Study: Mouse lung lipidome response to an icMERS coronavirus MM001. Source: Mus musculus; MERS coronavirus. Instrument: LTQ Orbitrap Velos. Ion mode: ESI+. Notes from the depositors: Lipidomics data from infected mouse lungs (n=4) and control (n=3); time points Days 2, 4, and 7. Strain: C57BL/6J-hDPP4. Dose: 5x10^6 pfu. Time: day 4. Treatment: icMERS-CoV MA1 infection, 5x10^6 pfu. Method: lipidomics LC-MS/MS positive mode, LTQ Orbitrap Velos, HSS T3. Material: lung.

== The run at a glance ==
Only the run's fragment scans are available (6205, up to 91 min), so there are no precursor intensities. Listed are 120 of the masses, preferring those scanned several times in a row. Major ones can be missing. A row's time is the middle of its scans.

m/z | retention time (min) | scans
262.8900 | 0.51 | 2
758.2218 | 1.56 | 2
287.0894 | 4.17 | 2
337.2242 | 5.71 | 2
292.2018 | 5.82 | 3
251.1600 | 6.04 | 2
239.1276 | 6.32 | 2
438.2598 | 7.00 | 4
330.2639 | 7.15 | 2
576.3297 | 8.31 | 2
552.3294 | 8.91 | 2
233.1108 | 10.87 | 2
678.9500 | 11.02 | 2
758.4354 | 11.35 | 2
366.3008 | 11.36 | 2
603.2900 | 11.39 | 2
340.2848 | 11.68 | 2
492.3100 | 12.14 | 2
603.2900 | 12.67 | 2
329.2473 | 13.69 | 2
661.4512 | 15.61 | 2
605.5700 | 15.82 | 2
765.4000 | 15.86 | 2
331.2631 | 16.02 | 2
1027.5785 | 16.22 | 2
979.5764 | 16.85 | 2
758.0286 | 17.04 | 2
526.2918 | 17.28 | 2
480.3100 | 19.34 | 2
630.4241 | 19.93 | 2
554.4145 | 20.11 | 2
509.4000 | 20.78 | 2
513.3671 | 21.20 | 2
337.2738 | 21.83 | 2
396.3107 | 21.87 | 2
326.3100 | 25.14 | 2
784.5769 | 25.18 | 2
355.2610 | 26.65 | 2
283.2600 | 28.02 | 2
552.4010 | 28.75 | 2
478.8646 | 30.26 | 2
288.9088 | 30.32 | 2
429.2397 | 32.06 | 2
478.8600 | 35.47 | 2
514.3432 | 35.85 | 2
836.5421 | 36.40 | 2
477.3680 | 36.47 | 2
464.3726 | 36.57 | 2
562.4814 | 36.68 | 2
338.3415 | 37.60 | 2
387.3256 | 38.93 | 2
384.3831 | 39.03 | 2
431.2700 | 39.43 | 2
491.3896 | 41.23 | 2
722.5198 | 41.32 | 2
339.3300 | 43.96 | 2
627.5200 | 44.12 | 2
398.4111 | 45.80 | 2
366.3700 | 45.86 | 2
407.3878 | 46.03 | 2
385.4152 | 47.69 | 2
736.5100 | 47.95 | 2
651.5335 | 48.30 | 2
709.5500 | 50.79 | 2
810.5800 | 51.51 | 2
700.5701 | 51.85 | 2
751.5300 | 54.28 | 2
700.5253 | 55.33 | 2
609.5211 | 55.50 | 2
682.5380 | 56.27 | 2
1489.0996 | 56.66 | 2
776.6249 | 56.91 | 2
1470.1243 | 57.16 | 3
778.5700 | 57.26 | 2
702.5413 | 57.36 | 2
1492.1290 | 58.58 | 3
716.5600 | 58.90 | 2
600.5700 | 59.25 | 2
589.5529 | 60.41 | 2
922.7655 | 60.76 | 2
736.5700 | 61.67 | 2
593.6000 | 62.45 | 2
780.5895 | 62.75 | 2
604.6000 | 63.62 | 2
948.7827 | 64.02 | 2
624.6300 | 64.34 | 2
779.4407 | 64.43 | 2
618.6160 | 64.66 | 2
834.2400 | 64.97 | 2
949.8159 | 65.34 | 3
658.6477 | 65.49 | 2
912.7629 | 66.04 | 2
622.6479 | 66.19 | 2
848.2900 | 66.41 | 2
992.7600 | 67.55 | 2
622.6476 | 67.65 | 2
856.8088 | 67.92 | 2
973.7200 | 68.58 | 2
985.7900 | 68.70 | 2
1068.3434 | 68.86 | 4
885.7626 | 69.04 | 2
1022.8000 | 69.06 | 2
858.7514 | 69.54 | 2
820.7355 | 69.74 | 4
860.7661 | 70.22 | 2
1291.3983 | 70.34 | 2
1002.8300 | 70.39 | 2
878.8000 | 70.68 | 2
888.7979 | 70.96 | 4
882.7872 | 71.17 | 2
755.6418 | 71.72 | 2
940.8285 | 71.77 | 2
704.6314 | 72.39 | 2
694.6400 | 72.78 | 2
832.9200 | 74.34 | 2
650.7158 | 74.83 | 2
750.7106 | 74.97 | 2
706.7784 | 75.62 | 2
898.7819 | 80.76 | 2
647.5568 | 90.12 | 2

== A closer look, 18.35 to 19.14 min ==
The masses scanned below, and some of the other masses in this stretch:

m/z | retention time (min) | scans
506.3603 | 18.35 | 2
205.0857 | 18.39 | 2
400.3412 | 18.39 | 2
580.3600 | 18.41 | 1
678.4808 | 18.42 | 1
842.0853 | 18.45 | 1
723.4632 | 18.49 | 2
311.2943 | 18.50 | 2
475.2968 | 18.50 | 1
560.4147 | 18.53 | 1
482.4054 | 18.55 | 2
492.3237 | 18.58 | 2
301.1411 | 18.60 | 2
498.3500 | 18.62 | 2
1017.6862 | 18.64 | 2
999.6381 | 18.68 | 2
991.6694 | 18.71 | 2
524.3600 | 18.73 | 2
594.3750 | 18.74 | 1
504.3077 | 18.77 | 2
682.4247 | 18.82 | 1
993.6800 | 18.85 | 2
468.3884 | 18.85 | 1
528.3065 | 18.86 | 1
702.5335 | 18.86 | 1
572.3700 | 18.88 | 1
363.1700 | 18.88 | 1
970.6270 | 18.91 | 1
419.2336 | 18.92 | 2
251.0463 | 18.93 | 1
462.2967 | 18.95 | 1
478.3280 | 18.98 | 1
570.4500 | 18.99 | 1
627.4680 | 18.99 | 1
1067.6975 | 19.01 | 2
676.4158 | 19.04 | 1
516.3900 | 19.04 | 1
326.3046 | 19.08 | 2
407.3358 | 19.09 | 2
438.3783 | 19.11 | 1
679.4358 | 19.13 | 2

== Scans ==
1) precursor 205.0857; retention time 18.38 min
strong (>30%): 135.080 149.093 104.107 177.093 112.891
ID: Best ion formula, uncertain: C12H13O3+.

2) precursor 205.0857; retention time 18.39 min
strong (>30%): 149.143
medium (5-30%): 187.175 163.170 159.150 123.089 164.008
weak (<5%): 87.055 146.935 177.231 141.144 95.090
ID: Best ion formula, uncertain: C12H13O3+. This scan alone may not settle the call. Some main peaks are unassigned, so the spectrum may be mixed.

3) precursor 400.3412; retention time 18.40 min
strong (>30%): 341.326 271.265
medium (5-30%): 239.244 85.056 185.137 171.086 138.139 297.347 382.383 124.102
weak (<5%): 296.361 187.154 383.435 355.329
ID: The ion is C23H46NO4+.

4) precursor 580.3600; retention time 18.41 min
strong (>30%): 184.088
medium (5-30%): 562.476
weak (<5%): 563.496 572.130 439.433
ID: Ranked ion formulas (unconfirmed): C28H55NO9P+, score 0.16.

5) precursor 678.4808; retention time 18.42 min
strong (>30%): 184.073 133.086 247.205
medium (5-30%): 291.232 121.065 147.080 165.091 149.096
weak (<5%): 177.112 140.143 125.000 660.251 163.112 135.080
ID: Ranked ion formulas (unconfirmed): C39H69NO6P+, score 0.17.

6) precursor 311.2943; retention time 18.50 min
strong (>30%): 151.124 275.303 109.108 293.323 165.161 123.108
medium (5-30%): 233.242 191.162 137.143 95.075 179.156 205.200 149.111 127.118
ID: Best ion formula, uncertain: C20H39O2+. Some main peaks are unassigned, so the spectrum may be mixed.

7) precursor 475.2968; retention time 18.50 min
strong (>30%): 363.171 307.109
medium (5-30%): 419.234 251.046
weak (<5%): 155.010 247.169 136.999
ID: C28H44O4P+; most likely C28H43O4P as [M+H]+. No structure assigned.
Candidates for C28H43O4P [M+H]+, with the chance of each:
bis(2,4-ditert-butylphenyl) hydrogen phosphate, CC(C)(C)c1ccc(OP(=O)(O)Oc2ccc(C(C)(C)C)cc2C(C)(C)C)c(C(C)(C)C)c1 0.35
something else 0.65
Annotated peaks:
419.234 = C24H36O4P+ loss of C4H8
363.171 = C20H28O4P+
307.109 = C16H20O4P+
251.046 = C12H12O4P+

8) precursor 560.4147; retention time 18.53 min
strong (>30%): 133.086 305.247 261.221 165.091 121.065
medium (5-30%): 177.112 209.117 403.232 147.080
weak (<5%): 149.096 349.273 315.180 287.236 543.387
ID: C30H58NO8+; most likely C30H54O8 as [M+NH4]+. No structure assigned.
Candidates for C30H54O8 [M+NH4]+, with the chance of each:
CCCCCCCCCCc1ccc(OCCOCCOCCOCCOCCOCCOCCO)cc1 (in silico) 0.12
something else 0.88
Annotated peaks:
403.232 = C20H35O8+
315.180 = C16H27O6+
305.247 = C20H33O2+
261.221 = C18H29O+
209.117 = C12H17O3+
165.091 = C10H13O2+
149.096 = C10H13O+
147.080 = C10H11O+
121.065 = C8H9O+

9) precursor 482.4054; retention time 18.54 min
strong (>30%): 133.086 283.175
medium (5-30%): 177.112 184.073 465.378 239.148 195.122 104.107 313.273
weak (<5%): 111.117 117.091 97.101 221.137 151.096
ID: Best ion formula, uncertain: C25H56NO7+. This scan alone may not settle the call.
Candidates for C25H52O7 [M+NH4]+, with the chance of each:
CCCCCCCCCCCCCOCCOCCOCCOCCOCCOCCO 0.13
CCCCCCCCCCCC(C)OCCOCCOCCOCCOCCOCCO (in silico) 0.04
something else 0.83
Annotated peaks:
465.378 = C25H53O7+ loss of NH3
283.175 = C12H27O7+
239.148 = C10H23O6+
195.122 = C8H19O5+
111.117 = C8H15+

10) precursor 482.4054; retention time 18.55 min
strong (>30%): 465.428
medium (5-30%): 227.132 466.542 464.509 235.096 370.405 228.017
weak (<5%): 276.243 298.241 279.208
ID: Best ion formula, uncertain: C25H56NO7+. This scan alone may not settle the call. Some main peaks are unassigned, so the spectrum may be mixed.

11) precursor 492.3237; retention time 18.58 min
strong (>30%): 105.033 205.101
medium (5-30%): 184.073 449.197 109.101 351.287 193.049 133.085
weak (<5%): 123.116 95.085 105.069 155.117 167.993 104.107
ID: Best ion formula, uncertain: C28H47NO4P+. This ion alone may not settle the call.
Annotated peaks:
205.101 = C16H13+
184.073 = C5H15NO4P+
123.116 = C9H15+
109.101 = C8H13+
105.033 = C7H5O+

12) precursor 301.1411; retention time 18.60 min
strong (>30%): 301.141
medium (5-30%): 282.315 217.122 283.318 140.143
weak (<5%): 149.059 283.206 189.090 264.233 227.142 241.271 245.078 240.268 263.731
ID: Precursor loses C4H8 to 245.078, C2H2O3 to 227.142. Fragments with one fitting formula: 140.143 C9H18N+.

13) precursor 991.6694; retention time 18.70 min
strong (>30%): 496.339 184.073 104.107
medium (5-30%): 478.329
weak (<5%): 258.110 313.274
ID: The ion is C48H101N2O14P2+. Likely class: Glycerophospholipids.
Annotated peaks:
184.073 = C5H15NO4P+
104.107 = C5H14NO+

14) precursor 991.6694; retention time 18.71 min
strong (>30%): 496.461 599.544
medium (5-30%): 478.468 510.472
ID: The ion is C48H101N2O14P2+. This scan alone may not settle the call.

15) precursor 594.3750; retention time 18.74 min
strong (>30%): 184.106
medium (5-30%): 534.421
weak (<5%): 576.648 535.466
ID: The ion is C29H57NO9P+. This scan alone may not settle the call. Some main peaks are unassigned, so the spectrum may be mixed.

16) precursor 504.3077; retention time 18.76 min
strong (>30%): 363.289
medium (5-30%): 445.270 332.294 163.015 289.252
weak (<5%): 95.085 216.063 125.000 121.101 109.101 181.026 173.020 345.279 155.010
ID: [M+H]+ of LPE 20:3, C25H46NO7P (rule-based lipid annotation).
Annotated peaks:
445.270 = C23H42O6P+ loss of C2H5NO
363.289 = C23H39O3+
332.294 = C22H38NO+
289.252 = C20H33O+
163.015 = C5H8O4P+
95.085 = C7H11+

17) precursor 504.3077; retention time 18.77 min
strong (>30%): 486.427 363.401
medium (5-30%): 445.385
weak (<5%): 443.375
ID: The ion is C25H47NO7P+. This scan alone may not settle the call. Some main peaks are unassigned, so the spectrum may be mixed.

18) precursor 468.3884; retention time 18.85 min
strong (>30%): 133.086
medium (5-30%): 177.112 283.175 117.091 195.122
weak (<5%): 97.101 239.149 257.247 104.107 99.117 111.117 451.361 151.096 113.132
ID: Tentatively Hexaethylene glycol monododecyl ether, CCCCCCCCCCCCOCCOCCOCCOCCOCCOCCO or a related isomer (C24H50O7, [M+NH4]+).
Candidates for C24H50O7 [M+NH4]+, with the chance of each:
Hexaethylene glycol monododecyl ether, CCCCCCCCCCCCOCCOCCOCCOCCOCCOCCO 0.34
something else 0.66
Annotated peaks:
283.175 = C12H27O7+
257.247 = C16H33O2+
239.149 = C10H23O6+
195.122 = C8H19O5+
117.091 = C6H13O2+
97.101 = C7H13+

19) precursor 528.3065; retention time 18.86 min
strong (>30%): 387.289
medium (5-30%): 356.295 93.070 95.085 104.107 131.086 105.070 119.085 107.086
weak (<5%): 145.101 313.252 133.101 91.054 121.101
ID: [M+H]+ of LPE 22:5, C27H46NO7P (rule-based lipid annotation).
Annotated peaks:
387.289 = C25H39O3+
356.295 = C24H38NO+
313.252 = C22H33O+
145.101 = C11H13+
133.101 = C10H13+
131.086 = C10H11+
121.101 = C9H13+
119.085 = C9H11+
107.086 = C8H11+
105.070 = C8H9+
95.085 = C7H11+
93.070 = C7H9+
91.054 = C7H7+

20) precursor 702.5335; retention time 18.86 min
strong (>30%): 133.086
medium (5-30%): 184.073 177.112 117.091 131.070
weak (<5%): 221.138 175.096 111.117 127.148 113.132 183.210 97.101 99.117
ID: C35H76NO12+; most likely C35H72O12 as [M+NH4]+. No structure assigned.
Candidates for C35H72O12 [M+NH4]+, with the chance of each:
CCCCCCCCCCCCCOCCOCCOCCOCCOCCOCCOCCOCCOCCOCCOCCO 0.13
CC(C)CCCCCCCCCCOCCOCCOCCOCCOCCOCCOCCOCCOCCOCCOCCO 0.11
something else 0.76
Annotated peaks:
221.138 = C10H21O5+
177.112 = C8H17O4+
133.086 = C6H13O3+
131.070 = C6H11O3+
117.091 = C6H13O2+

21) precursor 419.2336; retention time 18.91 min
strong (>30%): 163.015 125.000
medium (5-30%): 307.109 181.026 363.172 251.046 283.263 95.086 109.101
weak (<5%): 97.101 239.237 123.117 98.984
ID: Precursor loses C4H8 to 363.172. Fragments with one fitting formula: 109.101 C8H13+, 95.086 C7H11+.

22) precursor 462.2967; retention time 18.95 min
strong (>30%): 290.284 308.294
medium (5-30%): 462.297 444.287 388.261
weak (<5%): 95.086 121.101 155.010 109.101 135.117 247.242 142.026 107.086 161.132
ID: Probably LPE O-18:3, C23H44NO6P, as [M+H]+.
Annotated peaks:
462.297 = C23H45NO6P+ precursor
444.287 = C23H43NO5P+ loss of H2O
388.261 = C20H39NO4P+ loss of C3H6O2
308.294 = C20H38NO+
290.284 = C20H36N+
121.101 = C9H13+
95.086 = C7H11+

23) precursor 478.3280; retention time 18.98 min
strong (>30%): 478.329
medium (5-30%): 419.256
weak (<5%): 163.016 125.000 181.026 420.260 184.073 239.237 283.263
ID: The ion is C24H49NO6P+.
Annotated peaks:
478.329 = C24H49NO6P+ precursor
419.256 = C21H40O6P+ loss of C3H9N
184.073 = C5H15NO4P+
181.026 = C5H10O5P+
163.016 = C5H8O4P+
125.000 = C2H6O4P+

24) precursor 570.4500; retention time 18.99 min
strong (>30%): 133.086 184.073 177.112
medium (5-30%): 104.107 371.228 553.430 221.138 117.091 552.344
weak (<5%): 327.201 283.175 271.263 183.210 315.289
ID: Fragments with one fitting formula: 104.107 C5H14NO+. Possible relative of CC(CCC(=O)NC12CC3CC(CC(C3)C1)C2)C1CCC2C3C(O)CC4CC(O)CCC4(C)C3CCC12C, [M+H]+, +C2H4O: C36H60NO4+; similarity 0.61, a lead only.

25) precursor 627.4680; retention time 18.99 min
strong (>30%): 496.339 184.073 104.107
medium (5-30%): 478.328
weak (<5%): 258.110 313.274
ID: C31H68N2O8P+; most likely C31H64NO8P as [M+NH4]+. No structure assigned. Likely class: Glycerophospholipids.
Candidates for C31H64NO8P [M+NH4]+, with the chance of each:
CCCCCCCCCCCCCCCC(=O)OCC(COP(=O)([O-])OCC[N+](C)(C)C)OC(O)CCCCCC (in silico) 0.07
CCCCCCCCCCCCCCCC(=O)OCC(COP(=O)([O-])OCC[N+](C)(C)C)OCCCCCCCO (in silico) 0.06
something else 0.87
Annotated peaks:
496.339 = C24H51NO7P+
184.073 = C5H15NO4P+
104.107 = C5H14NO+

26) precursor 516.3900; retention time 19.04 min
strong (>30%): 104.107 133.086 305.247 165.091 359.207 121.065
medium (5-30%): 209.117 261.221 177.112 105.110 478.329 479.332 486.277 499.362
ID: The ion is C28H54NO7+.
Annotated peaks:
499.362 = C28H51O7+ loss of NH3
359.207 = C18H31O7+
261.221 = C18H29O+
209.117 = C12H17O3+
165.091 = C10H13O2+
121.065 = C8H9O+

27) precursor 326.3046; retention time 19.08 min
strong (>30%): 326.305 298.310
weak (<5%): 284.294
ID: The ion is C20H40NO2+.
Annotated peaks:
326.305 = C20H40NO2+ precursor
298.310 = C19H40NO+ loss of CO
284.294 = C18H38NO+ loss of C2H2O

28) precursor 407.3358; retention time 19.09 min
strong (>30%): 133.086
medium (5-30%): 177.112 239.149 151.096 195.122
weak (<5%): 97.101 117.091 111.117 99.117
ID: C22H46O6, [M+H]+: Laureth-5 or an isomer (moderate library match). CCCCCCCCCCCCOCCOCCOCCOCCOCCO Chain, branch and double-bond positions are not determined.
Annotated peaks:
239.149 = C10H23O6+
195.122 = C8H19O5+
151.096 = C6H15O4+
117.091 = C6H13O2+
111.117 = C8H15+
99.117 = C7H15+
97.101 = C7H13+

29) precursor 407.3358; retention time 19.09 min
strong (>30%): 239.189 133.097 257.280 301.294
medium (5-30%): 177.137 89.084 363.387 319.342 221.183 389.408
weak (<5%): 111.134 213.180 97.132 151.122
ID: The ion is C22H47O6+. This scan alone may not settle the call. Some main peaks are unassigned, so the spectrum may be mixed.

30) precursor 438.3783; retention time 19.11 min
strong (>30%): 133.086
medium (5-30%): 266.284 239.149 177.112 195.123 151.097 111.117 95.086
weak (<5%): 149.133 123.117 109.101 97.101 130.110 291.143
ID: C23H52NO6+; most likely C23H48O6 as [M+NH4]+. No structure assigned.
Candidates for C23H48O6 [M+NH4]+, with the chance of each:
2-[2-[2-[2-(2-tridecoxyethoxy)ethoxy]ethoxy]ethoxy]ethanol, CCCCCCCCCCCCCOCCOCCOCCOCCOCCO 0.13
CCCCCCCCCCCC(C)OCCOCCOCCOCCOCCO (in silico) 0.12
something else 0.75
Annotated peaks:
239.149 = C10H23O6+
195.123 = C8H19O5+
151.097 = C6H15O4+
149.133 = C11H17+
123.117 = C9H15+
111.117 = C8H15+
109.101 = C8H13+
95.086 = C7H11+

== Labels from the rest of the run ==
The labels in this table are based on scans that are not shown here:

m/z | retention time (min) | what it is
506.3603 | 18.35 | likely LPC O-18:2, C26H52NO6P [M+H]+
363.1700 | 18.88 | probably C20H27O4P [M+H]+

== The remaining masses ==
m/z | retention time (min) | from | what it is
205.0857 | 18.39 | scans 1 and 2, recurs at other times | tentatively C12H13O3+ (perhaps background, or a peak's tail)
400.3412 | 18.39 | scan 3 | C23H46NO4+
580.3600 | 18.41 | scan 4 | unassigned
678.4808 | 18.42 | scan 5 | unassigned
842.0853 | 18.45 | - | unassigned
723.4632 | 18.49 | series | likely a PEG-type polymer or detergent, one of a series 44.026 Da apart in neutral mass
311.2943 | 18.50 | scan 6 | tentatively C20H39O2+ (the spectrum may be mixed)
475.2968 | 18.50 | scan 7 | probably C28H43O4P [M+H]+
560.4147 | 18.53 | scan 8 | probably C30H54O8 [M+NH4]+
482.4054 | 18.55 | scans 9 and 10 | tentatively C25H56NO7+
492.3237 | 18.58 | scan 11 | tentatively C28H47NO4P+
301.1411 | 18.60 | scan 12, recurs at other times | unassigned (perhaps background, or a peak's tail)
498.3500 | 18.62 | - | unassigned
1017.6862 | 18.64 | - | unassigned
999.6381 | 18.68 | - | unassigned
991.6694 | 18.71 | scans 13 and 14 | C48H101N2O14P2+
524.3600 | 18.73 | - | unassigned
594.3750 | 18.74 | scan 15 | probably C29H57NO9P+ (the spectrum may be mixed)
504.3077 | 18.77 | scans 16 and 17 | LPE 20:3, C25H46NO7P [M+H]+
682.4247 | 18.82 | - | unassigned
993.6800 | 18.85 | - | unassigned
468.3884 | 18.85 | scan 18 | tentatively Hexaethylene glycol monododecyl ether or an isomer, C24H50O7 [M+NH4]+, usually a lab contaminant
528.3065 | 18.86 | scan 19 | LPE 22:5, C27H46NO7P [M+H]+
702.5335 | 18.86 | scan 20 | probably C35H72O12 [M+NH4]+
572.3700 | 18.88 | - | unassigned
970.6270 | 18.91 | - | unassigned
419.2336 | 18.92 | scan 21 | unassigned
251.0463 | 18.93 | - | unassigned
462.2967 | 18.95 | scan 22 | likely LPE O-18:3, C23H44NO6P [M+H]+
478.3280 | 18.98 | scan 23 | C24H49NO6P+
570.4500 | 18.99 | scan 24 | unassigned
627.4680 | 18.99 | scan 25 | probably C31H64NO8P [M+NH4]+
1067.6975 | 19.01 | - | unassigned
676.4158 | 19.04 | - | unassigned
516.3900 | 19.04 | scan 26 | C28H54NO7+
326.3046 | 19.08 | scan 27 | C20H40NO2+
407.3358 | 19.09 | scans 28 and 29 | tentatively Laureth-5 or an isomer, C22H46O6 [M+H]+, usually a lab contaminant
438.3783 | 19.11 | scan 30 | probably C23H48O6 [M+NH4]+
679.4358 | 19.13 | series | likely a PEG-type polymer or detergent, one of a series 44.026 Da apart in neutral mass